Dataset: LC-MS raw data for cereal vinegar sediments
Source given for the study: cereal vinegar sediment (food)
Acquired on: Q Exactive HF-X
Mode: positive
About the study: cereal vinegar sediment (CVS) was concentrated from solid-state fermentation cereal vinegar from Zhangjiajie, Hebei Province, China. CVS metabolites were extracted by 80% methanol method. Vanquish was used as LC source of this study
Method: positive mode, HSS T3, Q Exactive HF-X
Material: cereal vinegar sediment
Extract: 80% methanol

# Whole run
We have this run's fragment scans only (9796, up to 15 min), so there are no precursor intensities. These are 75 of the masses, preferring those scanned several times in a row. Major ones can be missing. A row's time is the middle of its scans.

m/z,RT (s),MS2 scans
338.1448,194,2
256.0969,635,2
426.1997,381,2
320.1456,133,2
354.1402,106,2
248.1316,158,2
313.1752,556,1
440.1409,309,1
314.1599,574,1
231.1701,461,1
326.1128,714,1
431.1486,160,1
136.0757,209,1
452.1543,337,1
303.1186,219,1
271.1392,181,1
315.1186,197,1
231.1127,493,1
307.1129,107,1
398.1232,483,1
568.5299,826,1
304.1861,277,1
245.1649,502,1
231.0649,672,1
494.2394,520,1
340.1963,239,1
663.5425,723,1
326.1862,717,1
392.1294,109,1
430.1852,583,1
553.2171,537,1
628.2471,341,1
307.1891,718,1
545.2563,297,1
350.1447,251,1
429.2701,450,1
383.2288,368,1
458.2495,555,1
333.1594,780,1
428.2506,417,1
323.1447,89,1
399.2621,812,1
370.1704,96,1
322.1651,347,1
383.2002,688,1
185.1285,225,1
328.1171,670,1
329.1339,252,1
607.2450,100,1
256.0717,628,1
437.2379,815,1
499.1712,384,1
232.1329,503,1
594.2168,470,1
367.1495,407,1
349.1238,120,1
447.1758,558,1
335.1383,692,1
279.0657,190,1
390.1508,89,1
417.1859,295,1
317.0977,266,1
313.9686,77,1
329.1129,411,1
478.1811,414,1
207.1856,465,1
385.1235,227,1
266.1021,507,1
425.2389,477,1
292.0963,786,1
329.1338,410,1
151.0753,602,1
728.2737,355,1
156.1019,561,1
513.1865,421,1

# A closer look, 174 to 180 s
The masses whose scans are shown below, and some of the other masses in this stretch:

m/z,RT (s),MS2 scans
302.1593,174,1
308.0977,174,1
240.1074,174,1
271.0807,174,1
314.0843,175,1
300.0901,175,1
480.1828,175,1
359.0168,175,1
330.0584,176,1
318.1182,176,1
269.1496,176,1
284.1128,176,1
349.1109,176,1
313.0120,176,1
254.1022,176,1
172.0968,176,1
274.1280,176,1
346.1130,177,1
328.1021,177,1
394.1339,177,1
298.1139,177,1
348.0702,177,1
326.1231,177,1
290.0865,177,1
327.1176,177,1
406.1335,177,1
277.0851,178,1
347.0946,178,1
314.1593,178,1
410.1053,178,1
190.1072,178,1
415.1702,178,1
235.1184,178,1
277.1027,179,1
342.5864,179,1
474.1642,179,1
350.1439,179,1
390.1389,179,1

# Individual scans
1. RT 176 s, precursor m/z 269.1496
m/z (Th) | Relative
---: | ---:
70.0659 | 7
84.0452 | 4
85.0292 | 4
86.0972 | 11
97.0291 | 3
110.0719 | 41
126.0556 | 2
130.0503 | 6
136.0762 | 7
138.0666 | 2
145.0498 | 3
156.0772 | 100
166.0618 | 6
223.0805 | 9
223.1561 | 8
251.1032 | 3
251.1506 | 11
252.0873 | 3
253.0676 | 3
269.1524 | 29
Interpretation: Fragments with one fitting formula: 136.0762 C8H10NO+, 130.0503 C5H8NO3+, 110.0719 C5H8N3+, 86.0972 C5H12N+, 70.0659 C4H8N+. No confident formula. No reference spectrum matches.

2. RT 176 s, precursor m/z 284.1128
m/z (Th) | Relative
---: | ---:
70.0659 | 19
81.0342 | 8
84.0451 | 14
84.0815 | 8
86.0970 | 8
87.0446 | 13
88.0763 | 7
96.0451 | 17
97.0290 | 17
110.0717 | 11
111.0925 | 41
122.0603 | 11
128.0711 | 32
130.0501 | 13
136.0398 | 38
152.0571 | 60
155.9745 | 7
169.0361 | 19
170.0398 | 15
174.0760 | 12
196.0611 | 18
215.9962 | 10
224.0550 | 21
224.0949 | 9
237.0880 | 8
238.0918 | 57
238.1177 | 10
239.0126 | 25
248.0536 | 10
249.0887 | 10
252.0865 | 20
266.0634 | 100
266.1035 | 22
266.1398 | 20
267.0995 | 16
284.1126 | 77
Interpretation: Tentative composition C13H18NO6+. Another ion of the same compound would help confirm this.

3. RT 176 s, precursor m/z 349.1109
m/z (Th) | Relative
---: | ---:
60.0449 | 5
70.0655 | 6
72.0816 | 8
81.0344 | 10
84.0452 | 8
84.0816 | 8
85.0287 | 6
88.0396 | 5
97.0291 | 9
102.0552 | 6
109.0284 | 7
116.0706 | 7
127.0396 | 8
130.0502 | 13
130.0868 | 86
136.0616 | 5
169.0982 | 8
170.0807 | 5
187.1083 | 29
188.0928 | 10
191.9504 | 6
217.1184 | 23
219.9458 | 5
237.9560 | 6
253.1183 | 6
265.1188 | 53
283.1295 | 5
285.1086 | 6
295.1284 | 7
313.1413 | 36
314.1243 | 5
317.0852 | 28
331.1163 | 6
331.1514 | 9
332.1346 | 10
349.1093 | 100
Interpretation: Neutral losses: CH4O to 317.0852. Fragments with one fitting formula: 169.0982 C8H13N2O2+, 130.0868 C6H12NO2+, 130.0502 C5H8NO3+, 127.0396 C6H7O3+, 116.0706 C5H10NO2+, 102.0552 C4H8NO2+, 97.0291 C5H5O2+, 88.0396 C3H6NO2+, 85.0287 C4H5O2+, 84.0816 C5H10N+, 84.0452 C4H6NO+, 81.0344 C5H5O+, 72.0816 C4H10N+, 70.0655 C4H8N+, 60.0449 C2H6NO+. No confident formula. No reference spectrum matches.

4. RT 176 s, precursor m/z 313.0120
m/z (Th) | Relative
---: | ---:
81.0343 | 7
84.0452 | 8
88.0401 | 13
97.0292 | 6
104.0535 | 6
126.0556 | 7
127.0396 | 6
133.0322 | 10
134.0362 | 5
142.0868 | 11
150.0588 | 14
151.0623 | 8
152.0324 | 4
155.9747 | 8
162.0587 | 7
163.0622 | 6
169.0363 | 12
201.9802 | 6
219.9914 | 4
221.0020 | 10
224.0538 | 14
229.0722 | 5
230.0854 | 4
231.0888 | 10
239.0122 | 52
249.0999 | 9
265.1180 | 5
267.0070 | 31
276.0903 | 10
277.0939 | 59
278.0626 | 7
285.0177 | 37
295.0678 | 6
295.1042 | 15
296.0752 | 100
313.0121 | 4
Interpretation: Neutral losses: CO to 285.0177, CH2O2 to 267.0070, C2H2O3 to 239.0122. Fragments with one fitting formula: 127.0396 C6H7O3+, 97.0292 C5H5O2+, 88.0401 C3H6NO2+, 84.0452 C4H6NO+, 81.0343 C5H5O+. No confident formula. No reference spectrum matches.

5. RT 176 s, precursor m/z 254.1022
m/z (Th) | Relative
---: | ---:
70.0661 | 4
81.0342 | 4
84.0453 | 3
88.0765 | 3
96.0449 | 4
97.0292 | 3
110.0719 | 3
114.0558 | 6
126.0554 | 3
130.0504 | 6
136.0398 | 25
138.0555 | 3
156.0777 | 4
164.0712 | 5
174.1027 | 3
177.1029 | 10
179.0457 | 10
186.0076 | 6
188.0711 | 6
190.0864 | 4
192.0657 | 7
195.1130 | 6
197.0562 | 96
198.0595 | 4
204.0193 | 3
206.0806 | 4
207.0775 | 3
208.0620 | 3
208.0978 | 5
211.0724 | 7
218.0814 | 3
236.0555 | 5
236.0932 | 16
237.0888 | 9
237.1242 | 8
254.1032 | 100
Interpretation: Tentative composition C12H16NO5+. This scan alone may not settle the call.

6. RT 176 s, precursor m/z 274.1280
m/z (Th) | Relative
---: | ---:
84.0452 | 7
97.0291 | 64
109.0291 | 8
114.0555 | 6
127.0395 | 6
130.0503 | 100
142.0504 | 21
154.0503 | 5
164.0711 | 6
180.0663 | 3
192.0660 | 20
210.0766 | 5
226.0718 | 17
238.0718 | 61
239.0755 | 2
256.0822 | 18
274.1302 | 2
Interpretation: Tentative composition C12H20NO6+. Estimated probability 0.90.
Annotated peaks:
  m/z 274.1302 C12H20NO6+ precursor
  m/z 226.0718 C10H12NO5+
  m/z 210.0766 C10H12NO4+
  m/z 192.0660 C10H10NO3+
  m/z 164.0711 C9H10NO2+
  m/z 154.0503 C7H8NO3+ (loss of C5H12O3)
  m/z 142.0504 C6H8NO3+ (loss of C6H12O3)
  m/z 130.0503 C5H8NO3+ (loss of C7H12O3)
  m/z 127.0395 C6H7O3+ (loss of C6H13NO3)
  m/z 114.0555 C5H8NO2+ (loss of C7H12O4)
  m/z 109.0291 C6H5O2+ (loss of C6H15NO4)
  m/z 97.0291 C5H5O2+ (loss of C7H15NO4)
  m/z 84.0452 C4H6NO+ (loss of C8H14O5)

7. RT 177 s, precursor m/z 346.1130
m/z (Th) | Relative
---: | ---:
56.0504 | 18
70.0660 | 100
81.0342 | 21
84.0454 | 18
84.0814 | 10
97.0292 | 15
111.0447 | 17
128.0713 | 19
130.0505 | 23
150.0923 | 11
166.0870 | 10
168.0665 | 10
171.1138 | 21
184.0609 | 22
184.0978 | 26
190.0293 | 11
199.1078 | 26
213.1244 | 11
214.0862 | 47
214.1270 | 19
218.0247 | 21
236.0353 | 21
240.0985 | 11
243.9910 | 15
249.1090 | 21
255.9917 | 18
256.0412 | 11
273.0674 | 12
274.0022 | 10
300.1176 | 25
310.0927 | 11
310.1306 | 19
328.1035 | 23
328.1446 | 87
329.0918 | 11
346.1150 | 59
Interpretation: Neutral losses: H2O to 328.1035, 2 H2O to 310.0927, C6H10O5 to 184.0609. Fragments with one fitting formula: 171.1138 C8H15N2O2+, 168.0665 C8H10NO3+, 150.0923 C9H12NO+, 130.0505 C5H8NO3+, 128.0713 C6H10NO2+, 111.0447 C6H7O2+, 97.0292 C5H5O2+, 84.0814 C5H10N+, 84.0454 C4H6NO+, 81.0342 C5H5O+, 70.0660 C4H8N+. No confident formula. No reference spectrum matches.

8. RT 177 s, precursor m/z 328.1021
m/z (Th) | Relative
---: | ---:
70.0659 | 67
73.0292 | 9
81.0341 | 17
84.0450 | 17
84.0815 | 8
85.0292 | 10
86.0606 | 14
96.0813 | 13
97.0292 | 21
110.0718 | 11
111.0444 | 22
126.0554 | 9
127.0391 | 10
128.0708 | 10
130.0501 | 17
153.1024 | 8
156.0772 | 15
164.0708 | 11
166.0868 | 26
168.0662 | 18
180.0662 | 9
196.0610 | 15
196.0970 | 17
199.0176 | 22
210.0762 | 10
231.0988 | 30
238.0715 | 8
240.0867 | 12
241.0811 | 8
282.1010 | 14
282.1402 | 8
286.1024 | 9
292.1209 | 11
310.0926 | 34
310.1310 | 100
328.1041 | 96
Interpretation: Tentative composition C14H18NO8+. The call may need more than this one scan. Estimated probability 0.65.
Annotated peaks:
  m/z 328.1041 C14H18NO8+ precursor
  m/z 310.0926 C14H16NO7+ (loss of H2O)
  m/z 238.0715 C11H12NO5+ (loss of C3H6O3)
  m/z 210.0762 C10H12NO4+ (loss of C4H6O4)
  m/z 196.0970 C10H14NO3+ (loss of C4H4O5)
  m/z 196.0610 C9H10NO4+ (loss of C5H8O4)
  m/z 180.0662 C9H10NO3+ (loss of C5H8O5)
  m/z 168.0662 C8H10NO3+ (loss of C6H8O5)
  m/z 166.0868 C9H12NO2+ (loss of C5H6O6)
  m/z 164.0708 C9H10NO2+ (loss of C5H8O6)
  m/z 130.0501 C5H8NO3+ (loss of C9H10O5)
  m/z 128.0708 C6H10NO2+
  m/z 127.0391 C6H7O3+
  m/z 126.0554 C6H8NO2+
  m/z 111.0444 C6H7O2+
  m/z 97.0292 C5H5O2+
  m/z 96.0813 C6H10N+
  m/z 86.0606 C4H8NO+
  m/z 85.0292 C4H5O2+
  m/z 84.0815 C5H10N+
  m/z 84.0450 C4H6NO+
  m/z 81.0341 C5H5O+
  m/z 73.0292 C3H5O2+
  m/z 70.0659 C4H8N+
Ranked candidates for C14H17NO8 [M+H]+:
  O=C(O)CCC(NC(Cc1ccc(O)c(O)c1)C(=O)O)C(=O)O (0.35)
  other (0.65)

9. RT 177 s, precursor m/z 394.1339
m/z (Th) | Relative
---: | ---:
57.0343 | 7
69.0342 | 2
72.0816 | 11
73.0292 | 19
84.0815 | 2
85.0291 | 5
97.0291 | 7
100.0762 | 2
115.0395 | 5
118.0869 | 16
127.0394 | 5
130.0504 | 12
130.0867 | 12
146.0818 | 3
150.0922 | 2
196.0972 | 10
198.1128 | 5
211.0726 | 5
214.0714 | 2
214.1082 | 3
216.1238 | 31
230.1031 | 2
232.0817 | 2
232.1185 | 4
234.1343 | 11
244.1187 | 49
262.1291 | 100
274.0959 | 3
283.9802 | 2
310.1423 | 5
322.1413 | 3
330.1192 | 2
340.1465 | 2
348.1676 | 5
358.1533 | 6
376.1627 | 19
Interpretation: Formula only (level 4): ion C15H24NO11+; adduct uncertain.
Annotated peaks:
  m/z 262.1291 C11H20NO6+ (loss of C4H4O5)
  m/z 244.1187 C11H18NO5+ (loss of C4H6O6)
  m/z 234.1343 C10H20NO5+ (loss of C5H4O6)
  m/z 232.1185 C10H18NO5+ (loss of C5H6O6)
  m/z 216.1238 C10H18NO4+ (loss of C5H6O7)
  m/z 198.1128 C10H16NO3+ (loss of C5H8O8)
  m/z 196.0972 C10H14NO3+ (loss of C5H10O8)
  m/z 127.0394 C6H7O3+
  m/z 115.0395 C5H7O3+
  m/z 97.0291 C5H5O2+
  m/z 85.0291 C4H5O2+
  m/z 73.0292 C3H5O2+
  m/z 57.0343 C3H5O+

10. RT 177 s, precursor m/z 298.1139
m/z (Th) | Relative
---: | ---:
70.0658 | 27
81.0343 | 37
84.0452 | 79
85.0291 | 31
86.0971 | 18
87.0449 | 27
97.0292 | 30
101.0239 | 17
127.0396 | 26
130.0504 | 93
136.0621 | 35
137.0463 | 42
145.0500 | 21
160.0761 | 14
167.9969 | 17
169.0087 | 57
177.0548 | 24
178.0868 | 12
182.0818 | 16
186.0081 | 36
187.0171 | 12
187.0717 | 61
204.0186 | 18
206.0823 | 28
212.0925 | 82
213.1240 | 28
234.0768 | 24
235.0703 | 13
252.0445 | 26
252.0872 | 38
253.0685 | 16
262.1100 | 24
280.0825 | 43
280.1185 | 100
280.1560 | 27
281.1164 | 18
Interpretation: Neutral losses: C6H10O5 to 136.0621. Fragments with one fitting formula: 137.0463 C5H5N4O+, 136.0621 C5H6N5+, 130.0504 C5H8NO3+, 101.0239 C4H5O3+, 97.0292 C5H5O2+, 87.0449 C4H7O2+, 86.0971 C5H12N+, 85.0291 C4H5O2+, 84.0452 C4H6NO+, 81.0343 C5H5O+, 70.0658 C4H8N+. No confident formula. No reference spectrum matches.

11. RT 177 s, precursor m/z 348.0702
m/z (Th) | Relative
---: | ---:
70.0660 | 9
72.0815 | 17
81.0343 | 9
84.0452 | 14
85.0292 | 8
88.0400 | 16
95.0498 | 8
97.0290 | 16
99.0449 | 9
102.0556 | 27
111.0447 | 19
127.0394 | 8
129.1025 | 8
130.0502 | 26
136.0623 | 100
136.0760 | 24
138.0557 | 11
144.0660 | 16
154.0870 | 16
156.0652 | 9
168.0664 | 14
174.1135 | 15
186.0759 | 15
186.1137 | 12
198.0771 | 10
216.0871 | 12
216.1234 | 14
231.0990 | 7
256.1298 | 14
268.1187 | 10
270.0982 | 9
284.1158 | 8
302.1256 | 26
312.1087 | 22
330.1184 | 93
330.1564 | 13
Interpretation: Tentatively adenosine 5'-monophosphate, Nc1ncnc2c1ncn2C1OC(COP(=O)(O)O)C(O)C1O or a related isomer (C10H14N5O7P, [M+H]+). Estimated probability 0.52.
Annotated peaks:
  m/z 168.0664 C8H10NO3+ (loss of C2H5N4O4P)
  m/z 154.0870 C8H12NO2+ (loss of C2H3N4O5P)
  m/z 144.0660 C6H10NO3+
  m/z 138.0557 C7H8NO2+
  m/z 136.0623 C5H6N5+
  m/z 130.0502 C5H8NO3+
  m/z 129.1025 C6H13N2O+
  m/z 127.0394 C6H7O3+
  m/z 111.0447 C6H7O2+
  m/z 102.0556 C4H8NO2+
  m/z 99.0449 C5H7O2+
  m/z 97.0290 C5H5O2+
  m/z 95.0498 C6H7O+
  m/z 88.0400 C3H6NO2+
  m/z 85.0292 C4H5O2+
  m/z 84.0452 C4H6NO+
  m/z 81.0343 C5H5O+
  m/z 72.0815 C4H10N+
  m/z 70.0660 C4H8N+
Ranked candidates for C10H14N5O7P [M+H]+:
  adenosine 5'-monophosphate, Nc1ncnc2c1ncn2C1OC(COP(=O)(O)O)C(O)C1O (0.32)
  2'-Adenylic acid, Nc1ncnc2c1ncn2C1OC(CO)C(O)C1OP(=O)(O)O (0.06)
  3'-AMP, Nc1ncnc2c1ncn2C1OC(CO)C(OP(=O)(O)O)C1O (0.05)
  other (0.57)

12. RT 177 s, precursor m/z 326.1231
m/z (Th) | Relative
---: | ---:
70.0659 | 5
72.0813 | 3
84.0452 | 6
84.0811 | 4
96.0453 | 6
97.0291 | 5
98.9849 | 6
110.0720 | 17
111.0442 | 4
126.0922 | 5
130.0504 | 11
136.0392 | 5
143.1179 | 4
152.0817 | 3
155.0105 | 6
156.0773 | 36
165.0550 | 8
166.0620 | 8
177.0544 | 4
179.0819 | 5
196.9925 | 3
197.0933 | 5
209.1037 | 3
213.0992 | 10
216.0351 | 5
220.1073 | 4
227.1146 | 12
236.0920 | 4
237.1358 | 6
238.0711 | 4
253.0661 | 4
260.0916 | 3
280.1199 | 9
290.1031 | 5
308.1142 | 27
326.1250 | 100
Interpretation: Tentative composition C15H20NO7+. This scan alone may not settle the call.

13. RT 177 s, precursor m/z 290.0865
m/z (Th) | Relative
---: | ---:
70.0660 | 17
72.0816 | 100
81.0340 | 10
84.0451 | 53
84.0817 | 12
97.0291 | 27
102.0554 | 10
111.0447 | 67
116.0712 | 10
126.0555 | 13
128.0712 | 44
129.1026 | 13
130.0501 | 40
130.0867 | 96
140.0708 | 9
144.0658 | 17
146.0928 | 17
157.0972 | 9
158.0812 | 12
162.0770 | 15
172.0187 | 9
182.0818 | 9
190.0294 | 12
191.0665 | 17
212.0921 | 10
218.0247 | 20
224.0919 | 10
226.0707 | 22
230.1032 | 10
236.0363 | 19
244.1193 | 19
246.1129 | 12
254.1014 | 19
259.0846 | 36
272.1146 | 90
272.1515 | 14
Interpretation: Tentative composition C11H16NO8+. Another ion of the same compound would help confirm this. Estimated probability 0.77.
Annotated peaks:
  m/z 212.0921 C10H14NO4+ (loss of CH2O4)
  m/z 182.0818 C9H12NO3+ (loss of C2H4O5)
  m/z 162.0770 C6H12NO4+ (loss of C5H4O4)
  m/z 158.0812 C7H12NO3+ (loss of C4H4O5)
  m/z 144.0658 C6H10NO3+ (loss of C5H6O5)
  m/z 140.0708 C7H10NO2+ (loss of C4H6O6)
  m/z 130.0867 C6H12NO2+ (loss of C5H4O6)
  m/z 130.0501 C5H8NO3+ (loss of C6H8O5)
  m/z 128.0712 C6H10NO2+ (loss of C5H6O6)
  m/z 126.0555 C6H8NO2+ (loss of C5H8O6)
  m/z 116.0712 C5H10NO2+ (loss of C6H6O6)
  m/z 111.0447 C6H7O2+ (loss of C5H9NO6)
  m/z 102.0554 C4H8NO2+ (loss of C7H8O6)
  m/z 97.0291 C5H5O2+ (loss of C6H11NO6)
  m/z 84.0817 C5H10N+
  m/z 84.0451 C4H6NO+
  m/z 81.0340 C5H5O+
  m/z 72.0816 C4H10N+
  m/z 70.0660 C4H8N+

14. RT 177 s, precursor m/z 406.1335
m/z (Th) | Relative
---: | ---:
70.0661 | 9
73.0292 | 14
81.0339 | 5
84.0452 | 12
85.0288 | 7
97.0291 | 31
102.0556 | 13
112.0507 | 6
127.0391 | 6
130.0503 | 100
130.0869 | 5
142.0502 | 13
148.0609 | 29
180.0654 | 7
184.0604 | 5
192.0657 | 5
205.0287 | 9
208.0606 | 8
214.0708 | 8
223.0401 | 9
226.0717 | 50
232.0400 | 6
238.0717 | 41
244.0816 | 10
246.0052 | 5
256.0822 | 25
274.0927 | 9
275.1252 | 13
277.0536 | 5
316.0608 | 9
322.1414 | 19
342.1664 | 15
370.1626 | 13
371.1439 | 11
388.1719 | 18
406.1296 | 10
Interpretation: Ion formula C16H24NO11+; adduct and structure open. Estimated probability 0.95.
Annotated peaks:
  m/z 274.0927 C11H16NO7+ (loss of C5H8O4)
  m/z 256.0822 C11H14NO6+ (loss of C5H10O5)
  m/z 238.0717 C11H12NO5+ (loss of C5H12O6)
  m/z 226.0717 C10H12NO5+ (loss of C6H12O6)
  m/z 208.0606 C10H10NO4+ (loss of C6H14O7)
  m/z 192.0657 C10H10NO3+
  m/z 184.0604 C8H10NO4+
  m/z 180.0654 C9H10NO3+
  m/z 148.0609 C5H10NO4+
  m/z 142.0502 C6H8NO3+
  m/z 130.0869 C6H12NO2+
  m/z 130.0503 C5H8NO3+
  m/z 127.0391 C6H7O3+
  m/z 102.0556 C4H8NO2+
  m/z 97.0291 C5H5O2+
  m/z 85.0288 C4H5O2+
  m/z 84.0452 C4H6NO+
  m/z 81.0339 C5H5O+
  m/z 73.0292 C3H5O2+
  m/z 70.0661 C4H8N+

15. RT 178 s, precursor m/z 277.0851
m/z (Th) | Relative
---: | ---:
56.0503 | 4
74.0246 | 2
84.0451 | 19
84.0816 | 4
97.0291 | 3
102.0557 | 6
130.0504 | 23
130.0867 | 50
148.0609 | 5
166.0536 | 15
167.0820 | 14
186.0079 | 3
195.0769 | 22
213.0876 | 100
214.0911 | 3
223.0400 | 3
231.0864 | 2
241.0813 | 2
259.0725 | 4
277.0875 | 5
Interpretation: Ion formula C10H17N2O5S+; adduct and structure open. Estimated probability 1.00. Class: Carboxylic acids and derivatives.
Annotated peaks:
  m/z 277.0875 C10H17N2O5S+ precursor
  m/z 213.0876 C9H13N2O4+ (loss of CH4OS)
  m/z 195.0769 C9H11N2O3+
  m/z 167.0820 C8H11N2O2+ (loss of C2H6O3S)
  m/z 166.0536 C5H12NO3S+ (loss of C5H5NO2)
  m/z 148.0609 C5H10NO4+ (loss of C5H7NOS)
  m/z 130.0867 C6H12NO2+ (loss of C4H5NO3S)
  m/z 130.0504 C5H8NO3+ (loss of C5H9NO2S)
  m/z 102.0557 C4H8NO2+ (loss of C6H9NO3S)
  m/z 84.0451 C4H6NO+ (loss of C6H11NO4S)
  m/z 56.0503 C3H6N+

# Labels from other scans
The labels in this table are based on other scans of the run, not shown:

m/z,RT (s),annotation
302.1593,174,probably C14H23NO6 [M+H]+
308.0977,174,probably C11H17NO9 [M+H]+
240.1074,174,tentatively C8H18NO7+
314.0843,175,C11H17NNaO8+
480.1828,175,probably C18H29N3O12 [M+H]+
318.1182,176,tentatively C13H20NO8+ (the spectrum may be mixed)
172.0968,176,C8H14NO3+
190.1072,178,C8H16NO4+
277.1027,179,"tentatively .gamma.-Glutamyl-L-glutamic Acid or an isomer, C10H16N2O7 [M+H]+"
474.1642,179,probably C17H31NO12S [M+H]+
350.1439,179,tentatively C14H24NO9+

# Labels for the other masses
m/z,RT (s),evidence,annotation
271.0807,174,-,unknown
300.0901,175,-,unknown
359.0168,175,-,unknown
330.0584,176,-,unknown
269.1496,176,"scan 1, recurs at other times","unknown (perhaps background, or a peak's tail)"
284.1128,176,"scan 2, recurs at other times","tentatively C13H18NO6+ (perhaps background, or a peak's tail)"
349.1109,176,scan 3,unknown
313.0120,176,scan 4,unknown
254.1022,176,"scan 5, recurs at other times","tentatively C12H16NO5+ (perhaps background, or a peak's tail)"
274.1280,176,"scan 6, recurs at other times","tentatively C12H20NO6+ (perhaps background, or a peak's tail)"
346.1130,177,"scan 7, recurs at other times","unknown (perhaps background, or a peak's tail)"
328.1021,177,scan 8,tentatively C14H18NO8+
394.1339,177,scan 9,C15H24NO11+
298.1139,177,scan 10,unknown
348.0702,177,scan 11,"tentatively adenosine 5'-monophosphate or an isomer, C10H14N5O7P [M+H]+"
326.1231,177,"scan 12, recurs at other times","tentatively C15H20NO7+ (perhaps background, or a peak's tail)"
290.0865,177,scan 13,tentatively C11H16NO8+
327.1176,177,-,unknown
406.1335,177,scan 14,C16H24NO11+
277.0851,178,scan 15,C10H17N2O5S+
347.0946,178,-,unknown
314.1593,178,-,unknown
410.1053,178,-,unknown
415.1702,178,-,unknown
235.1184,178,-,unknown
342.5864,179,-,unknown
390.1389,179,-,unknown